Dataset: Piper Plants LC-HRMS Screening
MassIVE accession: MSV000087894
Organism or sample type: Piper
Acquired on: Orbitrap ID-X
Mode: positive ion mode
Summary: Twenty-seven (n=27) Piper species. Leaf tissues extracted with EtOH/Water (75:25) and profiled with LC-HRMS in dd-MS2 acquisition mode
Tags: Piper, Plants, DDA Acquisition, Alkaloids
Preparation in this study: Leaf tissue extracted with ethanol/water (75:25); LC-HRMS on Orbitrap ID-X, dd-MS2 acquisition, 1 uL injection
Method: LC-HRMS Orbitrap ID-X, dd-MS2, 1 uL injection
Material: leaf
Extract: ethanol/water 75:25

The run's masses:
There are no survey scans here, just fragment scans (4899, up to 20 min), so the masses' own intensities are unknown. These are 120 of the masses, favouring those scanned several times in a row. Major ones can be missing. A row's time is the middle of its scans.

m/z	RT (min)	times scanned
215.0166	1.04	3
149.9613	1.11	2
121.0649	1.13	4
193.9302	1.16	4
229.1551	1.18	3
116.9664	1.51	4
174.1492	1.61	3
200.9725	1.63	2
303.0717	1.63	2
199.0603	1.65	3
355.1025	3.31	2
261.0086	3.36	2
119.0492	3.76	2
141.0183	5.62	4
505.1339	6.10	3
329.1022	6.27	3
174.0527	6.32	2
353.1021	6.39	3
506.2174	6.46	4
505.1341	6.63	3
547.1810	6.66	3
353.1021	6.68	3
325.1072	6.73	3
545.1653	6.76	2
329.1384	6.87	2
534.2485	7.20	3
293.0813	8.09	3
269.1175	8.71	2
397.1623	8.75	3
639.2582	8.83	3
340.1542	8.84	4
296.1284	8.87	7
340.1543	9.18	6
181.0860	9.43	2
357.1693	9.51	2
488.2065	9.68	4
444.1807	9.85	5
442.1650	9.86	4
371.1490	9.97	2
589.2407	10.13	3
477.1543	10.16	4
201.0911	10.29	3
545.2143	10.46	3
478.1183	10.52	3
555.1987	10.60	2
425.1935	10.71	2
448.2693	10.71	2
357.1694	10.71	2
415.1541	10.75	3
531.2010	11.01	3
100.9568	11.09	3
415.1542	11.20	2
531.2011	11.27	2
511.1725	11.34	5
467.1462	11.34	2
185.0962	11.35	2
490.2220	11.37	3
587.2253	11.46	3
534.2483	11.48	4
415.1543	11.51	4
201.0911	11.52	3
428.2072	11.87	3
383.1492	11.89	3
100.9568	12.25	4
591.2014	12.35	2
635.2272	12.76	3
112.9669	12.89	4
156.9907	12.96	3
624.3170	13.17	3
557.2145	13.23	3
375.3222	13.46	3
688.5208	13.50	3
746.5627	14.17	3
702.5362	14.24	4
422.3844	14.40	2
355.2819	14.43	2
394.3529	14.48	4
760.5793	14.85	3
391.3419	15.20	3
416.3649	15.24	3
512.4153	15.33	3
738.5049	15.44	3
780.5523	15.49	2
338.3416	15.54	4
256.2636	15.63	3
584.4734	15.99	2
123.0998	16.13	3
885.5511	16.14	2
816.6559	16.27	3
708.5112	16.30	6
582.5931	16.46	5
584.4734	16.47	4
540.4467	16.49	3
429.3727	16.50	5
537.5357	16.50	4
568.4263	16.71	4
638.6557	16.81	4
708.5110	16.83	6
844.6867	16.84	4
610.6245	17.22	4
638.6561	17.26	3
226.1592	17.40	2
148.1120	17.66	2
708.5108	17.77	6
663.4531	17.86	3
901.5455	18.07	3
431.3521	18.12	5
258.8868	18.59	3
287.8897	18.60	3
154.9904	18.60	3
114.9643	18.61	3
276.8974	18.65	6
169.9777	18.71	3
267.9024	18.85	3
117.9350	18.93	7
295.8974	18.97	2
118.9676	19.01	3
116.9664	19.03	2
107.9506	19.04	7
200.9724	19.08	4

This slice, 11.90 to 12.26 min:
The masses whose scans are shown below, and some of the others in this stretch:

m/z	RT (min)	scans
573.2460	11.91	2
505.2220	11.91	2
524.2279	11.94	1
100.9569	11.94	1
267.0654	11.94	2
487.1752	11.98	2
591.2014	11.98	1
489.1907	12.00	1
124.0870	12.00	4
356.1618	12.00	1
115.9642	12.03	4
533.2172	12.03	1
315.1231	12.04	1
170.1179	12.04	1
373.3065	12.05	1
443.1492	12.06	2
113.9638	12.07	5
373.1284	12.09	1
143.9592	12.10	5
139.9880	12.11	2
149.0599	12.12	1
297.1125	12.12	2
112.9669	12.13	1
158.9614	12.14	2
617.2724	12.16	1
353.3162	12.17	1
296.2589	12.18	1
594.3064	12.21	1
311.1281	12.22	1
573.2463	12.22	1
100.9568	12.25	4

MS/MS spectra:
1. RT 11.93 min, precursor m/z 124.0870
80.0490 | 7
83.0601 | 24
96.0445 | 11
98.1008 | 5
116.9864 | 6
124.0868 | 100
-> Ion formula C6H10N3+; adduct and structure open. Confidence 1.00.
Peak formulas, by exact mass: m/z 80.0490 C5H6N+ loss of CH4N2 | m/z 83.0601 C4H7N2+ loss of C2H3N | m/z 124.0868 C6H10N3+ (precursor)

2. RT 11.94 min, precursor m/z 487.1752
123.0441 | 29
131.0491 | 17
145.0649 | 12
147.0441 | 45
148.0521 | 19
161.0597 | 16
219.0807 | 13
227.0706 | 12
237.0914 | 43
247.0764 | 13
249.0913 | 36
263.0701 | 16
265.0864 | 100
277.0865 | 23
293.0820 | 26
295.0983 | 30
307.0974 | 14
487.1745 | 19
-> By mass alone: 123.0441 C7H7O2+. Formula: undetermined. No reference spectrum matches.

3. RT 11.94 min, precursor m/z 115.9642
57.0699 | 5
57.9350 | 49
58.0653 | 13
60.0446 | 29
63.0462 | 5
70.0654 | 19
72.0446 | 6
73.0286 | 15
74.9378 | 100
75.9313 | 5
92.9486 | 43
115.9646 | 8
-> Reads as nickel adduct ion (NiC2H4NO+). Confidence 0.86.

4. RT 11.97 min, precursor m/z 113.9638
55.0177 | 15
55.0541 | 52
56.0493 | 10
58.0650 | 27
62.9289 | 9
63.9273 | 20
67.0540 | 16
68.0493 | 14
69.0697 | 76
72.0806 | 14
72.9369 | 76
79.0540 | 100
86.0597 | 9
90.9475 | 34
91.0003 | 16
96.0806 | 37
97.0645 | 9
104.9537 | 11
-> Formula: undetermined. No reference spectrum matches.

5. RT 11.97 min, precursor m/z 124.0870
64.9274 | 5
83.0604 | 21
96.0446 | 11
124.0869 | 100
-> Ion formula C6H10N3+; adduct and structure open. Confidence 0.99.
Peak formulas, by exact mass: m/z 83.0604 C4H7N2+ loss of C2H3N | m/z 124.0869 C6H10N3+ (precursor)

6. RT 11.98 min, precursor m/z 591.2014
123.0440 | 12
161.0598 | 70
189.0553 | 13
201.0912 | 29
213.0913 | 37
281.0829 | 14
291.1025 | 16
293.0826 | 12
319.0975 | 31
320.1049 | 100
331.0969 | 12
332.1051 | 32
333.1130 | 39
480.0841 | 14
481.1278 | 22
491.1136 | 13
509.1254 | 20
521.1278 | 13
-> By mass alone: 123.0440 C7H7O2+. Candidate ion formulas, none certain: C22H36N2NaO15+ 0.12. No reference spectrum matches.

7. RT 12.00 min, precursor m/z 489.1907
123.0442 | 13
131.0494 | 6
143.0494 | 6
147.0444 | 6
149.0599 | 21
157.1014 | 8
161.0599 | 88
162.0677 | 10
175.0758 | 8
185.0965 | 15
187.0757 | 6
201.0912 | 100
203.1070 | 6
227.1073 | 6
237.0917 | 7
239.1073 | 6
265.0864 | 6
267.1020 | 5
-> Ion formula probably C29H29O7+. Confidence 0.60.
Peak formulas, by exact mass: m/z 123.0442 C7H7O2+ | m/z 131.0494 C9H7O+ | m/z 143.0494 C10H7O+ | m/z 147.0444 C9H7O2+ | m/z 149.0599 C9H9O2+ | m/z 157.1014 C12H13+ | m/z 161.0599 C10H9O2+ | m/z 162.0677 C10H10O2+• | m/z 175.0758 C11H11O2+ | m/z 185.0965 C13H13O+ | m/z 187.0757 C12H11O2+ | m/z 201.0912 C13H13O2+ | m/z 203.1070 C13H15O2+ | m/z 227.1073 C15H15O2+ | m/z 237.0917 C16H13O2+ | m/z 239.1073 C16H15O2+ | m/z 265.0864 C17H13O3+ | m/z 267.1020 C17H15O3+

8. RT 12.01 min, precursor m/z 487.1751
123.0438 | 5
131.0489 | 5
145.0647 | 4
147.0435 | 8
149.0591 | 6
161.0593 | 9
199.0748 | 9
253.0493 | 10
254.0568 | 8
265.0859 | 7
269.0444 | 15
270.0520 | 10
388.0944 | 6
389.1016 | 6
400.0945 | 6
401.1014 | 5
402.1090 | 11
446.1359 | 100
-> Candidate ion formulas, none certain: C29H27O7+ 0.89. If C29H27O7+: peaks explained: 401.1014 C24H17O6+, 389.1016 C23H17O6+, 269.0444 C15H9O5+, 265.0859 C17H13O3+, 253.0493 C15H9O4+, 199.0748 C13H11O2+, 161.0593 C10H9O2+, 149.0591 C9H9O2+, 147.0435 C9H7O2+, 145.0647 C10H9O+, 131.0489 C9H7O+, 123.0438 C7H7O2+. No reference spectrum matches.

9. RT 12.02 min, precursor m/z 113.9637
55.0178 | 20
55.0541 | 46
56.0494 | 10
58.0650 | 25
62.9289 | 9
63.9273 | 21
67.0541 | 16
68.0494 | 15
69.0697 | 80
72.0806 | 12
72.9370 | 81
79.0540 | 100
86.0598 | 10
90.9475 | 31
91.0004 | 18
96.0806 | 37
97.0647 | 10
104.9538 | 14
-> Formula: undetermined. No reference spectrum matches.

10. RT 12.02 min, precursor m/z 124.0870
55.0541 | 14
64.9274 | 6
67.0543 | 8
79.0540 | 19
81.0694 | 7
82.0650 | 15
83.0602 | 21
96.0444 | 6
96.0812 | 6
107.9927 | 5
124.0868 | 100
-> Ion formula C6H10N3+; adduct and structure open. Confidence 1.00.
Peak formulas, by exact mass: m/z 55.0541 C4H7+ loss of C2H3N3 | m/z 67.0543 C5H7+ loss of CH3N3 | m/z 82.0650 C5H8N+ loss of CH2N2 | m/z 83.0602 C4H7N2+ loss of C2H3N | m/z 124.0868 C6H10N3+ (precursor)

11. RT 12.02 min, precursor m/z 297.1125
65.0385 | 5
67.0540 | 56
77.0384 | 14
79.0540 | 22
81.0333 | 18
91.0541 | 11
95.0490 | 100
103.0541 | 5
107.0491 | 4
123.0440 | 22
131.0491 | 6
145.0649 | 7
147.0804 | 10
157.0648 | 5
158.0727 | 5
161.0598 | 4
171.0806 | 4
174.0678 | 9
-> Ion formula C18H17O4+; adduct and structure open. Confidence 1.00.
Peak formulas, by exact mass: m/z 65.0385 C5H5+ | m/z 67.0540 C5H7+ | m/z 77.0384 C6H5+ | m/z 79.0540 C6H7+ | m/z 81.0333 C5H5O+ | m/z 91.0541 C7H7+ | m/z 95.0490 C6H7O+ | m/z 103.0541 C8H7+ | m/z 107.0491 C7H7O+ | m/z 123.0440 C7H7O2+ | m/z 131.0491 C9H7O+ | m/z 145.0649 C10H9O+ | m/z 147.0804 C10H11O+ | m/z 157.0648 C11H9O+ | m/z 161.0598 C10H9O2+ | m/z 171.0806 C12H11O+

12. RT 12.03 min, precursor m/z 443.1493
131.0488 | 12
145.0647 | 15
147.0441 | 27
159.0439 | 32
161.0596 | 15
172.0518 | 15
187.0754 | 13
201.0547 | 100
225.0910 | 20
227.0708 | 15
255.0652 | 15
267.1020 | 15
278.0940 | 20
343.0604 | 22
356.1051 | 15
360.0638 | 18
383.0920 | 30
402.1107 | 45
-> Ion formula probably C27H23O6+. Confidence 0.78.
Peak formulas, by exact mass: m/z 131.0488 C9H7O+ | m/z 145.0647 C10H9O+ | m/z 147.0441 C9H7O2+ | m/z 159.0439 C10H7O2+ | m/z 161.0596 C10H9O2+ | m/z 172.0518 C11H8O2+• | m/z 187.0754 C12H11O2+ | m/z 201.0547 C12H9O3+ | m/z 225.0910 C15H13O2+ | m/z 227.0708 C14H11O3+ | m/z 255.0652 C15H11O4+ | m/z 267.1020 C17H15O3+ | m/z 278.0940 C18H14O3+• | m/z 343.0604 C21H11O5+ | m/z 356.1051 C23H16O4+• | m/z 383.0920 C24H15O5+ loss of C3H8O | m/z 402.1107 C24H18O6+•

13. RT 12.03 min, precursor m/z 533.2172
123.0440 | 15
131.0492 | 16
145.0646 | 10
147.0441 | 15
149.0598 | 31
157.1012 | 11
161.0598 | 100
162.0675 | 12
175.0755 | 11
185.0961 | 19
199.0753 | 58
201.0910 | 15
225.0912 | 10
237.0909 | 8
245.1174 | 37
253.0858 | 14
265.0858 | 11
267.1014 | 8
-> Ion formula probably C31H33O8+. Confidence 0.81.
Peak formulas, by exact mass: m/z 123.0440 C7H7O2+ | m/z 131.0492 C9H7O+ | m/z 145.0646 C10H9O+ | m/z 147.0441 C9H7O2+ | m/z 149.0598 C9H9O2+ | m/z 157.1012 C12H13+ | m/z 161.0598 C10H9O2+ | m/z 162.0675 C10H10O2+• | m/z 175.0755 C11H11O2+ | m/z 185.0961 C13H13O+ | m/z 199.0753 C13H11O2+ | m/z 201.0910 C13H13O2+ | m/z 225.0912 C15H13O2+ | m/z 237.0909 C16H13O2+ | m/z 245.1174 C15H17O3+ | m/z 253.0858 C16H13O3+ | m/z 265.0858 C17H13O3+ | m/z 267.1014 C17H15O3+

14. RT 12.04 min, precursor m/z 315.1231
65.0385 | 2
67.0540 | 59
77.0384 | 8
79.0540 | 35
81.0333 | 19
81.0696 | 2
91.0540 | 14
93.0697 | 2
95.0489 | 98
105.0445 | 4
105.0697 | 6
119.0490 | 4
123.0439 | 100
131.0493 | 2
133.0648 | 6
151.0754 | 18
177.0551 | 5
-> C18H19O5+; most likely C18H18O5 as [M+H]+. No structure assigned. Confidence 0.93.
Peak formulas, by exact mass: m/z 67.0540 C5H7+ | m/z 77.0384 C6H5+ | m/z 79.0540 C6H7+ | m/z 81.0333 C5H5O+ | m/z 91.0540 C7H7+ | m/z 95.0489 C6H7O+ | m/z 105.0697 C8H9+ | m/z 123.0439 C7H7O2+ | m/z 133.0648 C9H9O+ | m/z 151.0754 C9H11O2+ | m/z 177.0551 C10H9O3+

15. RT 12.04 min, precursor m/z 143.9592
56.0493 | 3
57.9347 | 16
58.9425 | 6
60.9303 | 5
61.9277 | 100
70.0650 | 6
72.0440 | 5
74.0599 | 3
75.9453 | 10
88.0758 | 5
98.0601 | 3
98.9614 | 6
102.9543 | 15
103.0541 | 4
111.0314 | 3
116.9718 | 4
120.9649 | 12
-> Reads as inorganic or metal-containing ion. Confidence 0.80.

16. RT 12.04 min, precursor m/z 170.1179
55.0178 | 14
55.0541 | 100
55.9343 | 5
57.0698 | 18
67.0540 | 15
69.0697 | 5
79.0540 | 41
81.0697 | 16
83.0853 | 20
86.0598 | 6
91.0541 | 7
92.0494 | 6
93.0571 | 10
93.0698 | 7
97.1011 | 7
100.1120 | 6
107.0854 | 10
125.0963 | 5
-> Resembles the [M+H-H2O]+ spectrum of Azelaic acid (O=C(O)CCCCCCCC(=O)O, m/z 171.1016); the precursor differs by +HN -O. (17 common, 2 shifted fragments) Ion formula C9H16NO2+. Probably O replaced by NH (such as acid to amide); the site is not known. The link is tentative.
Peak formulas, by exact mass: m/z 55.0178 C3H3O+ | m/z 55.0541 C4H7+ | m/z 67.0540 C5H7+ | m/z 69.0697 C5H9+ | m/z 79.0540 C6H7+ loss of C3H9NO2 | m/z 81.0697 C6H9+ loss of C3H7NO2 | m/z 83.0853 C6H11+ loss of C3H5NO2 | m/z 86.0598 C4H8NO+ loss of C5H8O | m/z 91.0541 C7H7+ | m/z 93.0698 C7H9+ loss of C2H7NO2 | m/z 97.1011 C7H13+ loss of C2H3NO2 | m/z 100.1120 C6H14N+ loss of C3H2O2 | m/z 107.0854 C8H11+ loss of CH5NO2 | m/z 125.0963 C8H13O+ loss of CH3NO

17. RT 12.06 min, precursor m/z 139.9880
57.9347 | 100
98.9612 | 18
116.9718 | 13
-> Reads as inorganic or metal-containing ion. Confidence 0.80.

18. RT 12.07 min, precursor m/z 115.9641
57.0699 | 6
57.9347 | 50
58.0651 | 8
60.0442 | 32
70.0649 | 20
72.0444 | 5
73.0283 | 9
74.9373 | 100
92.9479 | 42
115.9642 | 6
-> Reads as nickel adduct ion (NiC2H4NO+). Confidence 0.86.

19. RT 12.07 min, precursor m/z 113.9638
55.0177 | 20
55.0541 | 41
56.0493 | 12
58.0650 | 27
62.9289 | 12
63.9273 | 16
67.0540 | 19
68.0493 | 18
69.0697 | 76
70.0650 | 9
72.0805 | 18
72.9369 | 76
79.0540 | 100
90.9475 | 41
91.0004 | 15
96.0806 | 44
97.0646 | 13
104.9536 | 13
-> Formula: undetermined. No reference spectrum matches.

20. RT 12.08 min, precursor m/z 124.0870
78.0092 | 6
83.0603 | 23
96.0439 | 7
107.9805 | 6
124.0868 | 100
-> Ion formula C6H10N3+; adduct and structure open. Confidence 0.99.
Peak formulas, by exact mass: m/z 83.0603 C4H7N2+ loss of C2H3N | m/z 124.0868 C6H10N3+ (precursor)

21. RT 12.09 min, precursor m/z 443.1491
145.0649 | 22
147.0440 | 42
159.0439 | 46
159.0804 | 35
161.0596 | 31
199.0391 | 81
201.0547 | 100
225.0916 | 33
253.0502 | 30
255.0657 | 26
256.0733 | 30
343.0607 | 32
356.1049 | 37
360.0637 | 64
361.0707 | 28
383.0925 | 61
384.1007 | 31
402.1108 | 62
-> C27H23O6+; most likely C27H22O6 as [M+H]+. No structure assigned. Confidence 0.78.
Structure candidates for C27H22O6 [M+H]+, most likely first: 0.13 Mulberrofuran H, CC12C=C(c3c(O)cc(-c4cc5ccc(O)cc5o4)cc3O)CC(C1)c1ccc(O)cc1O2 | 0.87 not listed
Peak formulas, by exact mass: m/z 145.0649 C10H9O+ | m/z 147.0440 C9H7O2+ | m/z 159.0439 C10H7O2+ | m/z 159.0804 C11H11O+ | m/z 161.0596 C10H9O2+ | m/z 199.0391 C12H7O3+ | m/z 201.0547 C12H9O3+ | m/z 225.0916 C15H13O2+ | m/z 253.0502 C15H9O4+ | m/z 255.0657 C15H11O4+ | m/z 256.0733 C15H12O4+• | m/z 343.0607 C21H11O5+ | m/z 356.1049 C23H16O4+• | m/z 360.0637 C21H12O6+• | m/z 361.0707 C21H13O6+ loss of C6H10 | m/z 402.1108 C24H18O6+•

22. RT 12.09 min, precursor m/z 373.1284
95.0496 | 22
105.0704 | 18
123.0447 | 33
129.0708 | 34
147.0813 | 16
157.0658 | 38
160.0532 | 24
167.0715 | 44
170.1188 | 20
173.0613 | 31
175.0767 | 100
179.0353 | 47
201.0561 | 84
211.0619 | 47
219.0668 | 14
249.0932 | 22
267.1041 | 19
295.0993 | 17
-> By mass alone: 95.0496 C6H7O+. Formula: undetermined. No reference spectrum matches.

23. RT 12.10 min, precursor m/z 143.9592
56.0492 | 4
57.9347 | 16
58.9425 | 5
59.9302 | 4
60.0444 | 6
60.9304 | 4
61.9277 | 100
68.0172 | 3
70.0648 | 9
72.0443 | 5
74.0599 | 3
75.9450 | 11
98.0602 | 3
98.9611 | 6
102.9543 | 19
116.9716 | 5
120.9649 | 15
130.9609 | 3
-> Reads as inorganic or metal-containing ion. Confidence 0.80.

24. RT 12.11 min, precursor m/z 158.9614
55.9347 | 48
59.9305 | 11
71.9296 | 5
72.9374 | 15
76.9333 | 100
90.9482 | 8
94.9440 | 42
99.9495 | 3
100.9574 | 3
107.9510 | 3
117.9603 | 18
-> Reads as salt cluster ion. Confidence 0.80.

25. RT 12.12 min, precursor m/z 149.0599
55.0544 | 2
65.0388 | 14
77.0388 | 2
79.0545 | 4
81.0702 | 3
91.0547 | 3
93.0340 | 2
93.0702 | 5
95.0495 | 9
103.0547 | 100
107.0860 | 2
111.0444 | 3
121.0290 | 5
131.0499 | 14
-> C9H9O2+; most likely C9H8O2 as [M+H]+. No structure assigned. Confidence 0.81.
Peak formulas, by exact mass: m/z 65.0388 C5H5+ loss of C4H4O2 | m/z 93.0702 C7H9+ loss of C2O2 | m/z 95.0495 C6H7O+ loss of C3H2O | m/z 103.0547 C8H7+ loss of CH2O2 | m/z 121.0290 C7H5O2+ loss of C2H4 | m/z 131.0499 C9H7O+ loss of H2O

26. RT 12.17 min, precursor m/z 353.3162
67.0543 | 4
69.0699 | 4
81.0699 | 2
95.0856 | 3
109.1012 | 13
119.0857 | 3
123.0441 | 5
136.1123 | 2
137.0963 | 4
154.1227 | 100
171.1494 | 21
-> Ion formula C21H41N2O2+; adduct and structure open. Confidence 1.00.
Peak formulas, by exact mass: m/z 69.0699 C5H9+ | m/z 109.1012 C8H13+ | m/z 123.0441 C7H7O2+ | m/z 137.0963 C9H13O+ | m/z 154.1227 C9H16NO+ | m/z 171.1494 C9H19N2O+

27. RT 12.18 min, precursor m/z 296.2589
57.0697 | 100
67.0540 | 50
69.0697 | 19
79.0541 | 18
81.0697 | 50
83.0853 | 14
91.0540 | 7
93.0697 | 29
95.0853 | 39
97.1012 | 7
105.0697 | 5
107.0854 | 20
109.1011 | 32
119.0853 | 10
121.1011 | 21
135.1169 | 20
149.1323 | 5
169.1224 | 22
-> Ion formula C18H34NO2+; adduct and structure open. Confidence 0.99.
Peak formulas, by exact mass: m/z 57.0697 C4H9+ | m/z 67.0540 C5H7+ | m/z 69.0697 C5H9+ | m/z 79.0541 C6H7+ | m/z 81.0697 C6H9+ | m/z 83.0853 C6H11+ | m/z 91.0540 C7H7+ | m/z 93.0697 C7H9+ | m/z 95.0853 C7H11+ | m/z 97.1012 C7H13+ | m/z 105.0697 C8H9+ | m/z 107.0854 C8H11+ | m/z 109.1011 C8H13+ | m/z 119.0853 C9H11+ | m/z 121.1011 C9H13+ | m/z 135.1169 C10H15+ | m/z 149.1323 C11H17+ | m/z 169.1224 C10H17O2+

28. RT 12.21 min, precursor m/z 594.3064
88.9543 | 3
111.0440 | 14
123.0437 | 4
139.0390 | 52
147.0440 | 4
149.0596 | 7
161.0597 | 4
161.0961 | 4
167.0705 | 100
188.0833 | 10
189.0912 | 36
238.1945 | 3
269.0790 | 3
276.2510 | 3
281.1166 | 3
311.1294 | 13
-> Candidate ion formulas, none certain: C34H44NO8+ 0.73. If right, neutral C34H43NO8, [M+H]+. If C34H44NO8+: fragments: 189.0912 C12H13O2+, 167.0705 C9H11O3+, 149.0596 C9H9O2+, 139.0390 C7H7O3+, 123.0437 C7H7O2+, 111.0440 C6H7O2+. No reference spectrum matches.

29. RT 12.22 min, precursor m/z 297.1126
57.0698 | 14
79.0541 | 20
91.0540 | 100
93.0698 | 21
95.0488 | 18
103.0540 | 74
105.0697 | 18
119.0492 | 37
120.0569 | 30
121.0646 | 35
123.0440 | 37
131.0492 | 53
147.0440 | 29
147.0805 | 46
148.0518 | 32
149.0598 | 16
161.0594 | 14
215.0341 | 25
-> Ion formula C18H17O4+; adduct and structure open. Confidence 1.00.
Peak formulas, by exact mass: m/z 57.0698 C4H9+ | m/z 79.0541 C6H7+ | m/z 91.0540 C7H7+ | m/z 93.0698 C7H9+ | m/z 95.0488 C6H7O+ | m/z 103.0540 C8H7+ | m/z 105.0697 C8H9+ | m/z 119.0492 C8H7O+ | m/z 120.0569 C8H8O+• | m/z 121.0646 C8H9O+ | m/z 123.0440 C7H7O2+ | m/z 131.0492 C9H7O+ | m/z 147.0440 C9H7O2+ | m/z 147.0805 C10H11O+ | m/z 148.0518 C9H8O2+• | m/z 149.0598 C9H9O2+ | m/z 161.0594 C10H9O2+ | m/z 215.0341 C12H7O4+ loss of C6H10

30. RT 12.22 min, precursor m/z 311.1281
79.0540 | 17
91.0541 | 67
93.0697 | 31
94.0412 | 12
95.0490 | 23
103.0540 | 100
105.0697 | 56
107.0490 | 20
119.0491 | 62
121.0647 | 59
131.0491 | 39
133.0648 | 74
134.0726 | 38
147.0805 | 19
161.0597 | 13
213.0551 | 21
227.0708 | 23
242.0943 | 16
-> Ion formula C19H19O4+; adduct and structure open. Confidence 1.00.
Peak formulas, by exact mass: m/z 79.0540 C6H7+ | m/z 91.0541 C7H7+ | m/z 93.0697 C7H9+ | m/z 94.0412 C6H6O+• | m/z 95.0490 C6H7O+ | m/z 103.0540 C8H7+ | m/z 105.0697 C8H9+ | m/z 107.0490 C7H7O+ | m/z 119.0491 C8H7O+ | m/z 121.0647 C8H9O+ | m/z 131.0491 C9H7O+ | m/z 133.0648 C9H9O+ | m/z 134.0726 C9H10O+• | m/z 147.0805 C10H11O+ | m/z 161.0597 C10H9O2+ | m/z 213.0551 C13H9O3+ loss of C6H10O | m/z 227.0708 C14H11O3+ loss of C5H8O | m/z 242.0943 C15H14O3+•

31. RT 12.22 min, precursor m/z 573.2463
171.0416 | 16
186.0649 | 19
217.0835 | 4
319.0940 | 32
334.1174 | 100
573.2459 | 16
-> Ion formula probably C32H38NaO8+. Confidence 0.57.
Peak formulas, by exact mass: m/z 171.0416 C9H8NaO2+ | m/z 186.0649 C10H11NaO2+• | m/z 217.0835 C11H14NaO3+ | m/z 319.0940 C18H16NaO4+ | m/z 334.1174 C19H19NaO4+• | m/z 573.2459 C32H38NaO8+ (precursor)

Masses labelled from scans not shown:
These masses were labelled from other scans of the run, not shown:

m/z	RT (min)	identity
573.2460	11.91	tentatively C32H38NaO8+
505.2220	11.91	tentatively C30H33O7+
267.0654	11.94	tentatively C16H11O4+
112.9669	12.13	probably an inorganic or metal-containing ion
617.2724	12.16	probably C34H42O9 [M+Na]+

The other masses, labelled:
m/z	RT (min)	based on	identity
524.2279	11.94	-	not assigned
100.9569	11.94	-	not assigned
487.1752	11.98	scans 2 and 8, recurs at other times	not assigned (perhaps background, or a peak's tail)
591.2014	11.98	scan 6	not assigned
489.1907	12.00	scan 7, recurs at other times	tentatively C29H29O7+ (perhaps background, or a peak's tail)
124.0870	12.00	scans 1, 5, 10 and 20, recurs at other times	C6H10N3+ (perhaps background, or a peak's tail)
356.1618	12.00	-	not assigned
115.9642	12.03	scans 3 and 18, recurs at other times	probably a nickel adduct ion (perhaps background, or a peak's tail)
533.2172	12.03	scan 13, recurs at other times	tentatively C31H33O8+ (perhaps background, or a peak's tail)
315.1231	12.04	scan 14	probably C18H18O5 [M+H]+
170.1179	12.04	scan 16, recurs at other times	C9H16NO2+ (perhaps background, or a peak's tail)
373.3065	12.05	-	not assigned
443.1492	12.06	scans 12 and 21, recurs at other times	probably C27H22O6 [M+H]+ (perhaps background, or a peak's tail)
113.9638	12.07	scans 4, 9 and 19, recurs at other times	not assigned (perhaps background, or a peak's tail)
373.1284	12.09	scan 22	not assigned
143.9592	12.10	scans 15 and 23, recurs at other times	probably an inorganic or metal-containing ion (perhaps background, or a peak's tail)
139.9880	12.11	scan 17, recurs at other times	probably an inorganic or metal-containing ion (perhaps background, or a peak's tail)
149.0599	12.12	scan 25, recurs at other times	probably C9H8O2 [M+H]+ (perhaps background, or a peak's tail)
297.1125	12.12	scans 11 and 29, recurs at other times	C18H17O4+ (perhaps background, or a peak's tail)
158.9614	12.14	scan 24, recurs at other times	probably a salt cluster ion (perhaps background, or a peak's tail)
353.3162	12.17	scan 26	C21H41N2O2+
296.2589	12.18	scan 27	C18H34NO2+
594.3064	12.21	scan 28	not assigned
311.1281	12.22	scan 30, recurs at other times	C19H19O4+ (perhaps background, or a peak's tail)
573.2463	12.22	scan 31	tentatively C32H38NaO8+
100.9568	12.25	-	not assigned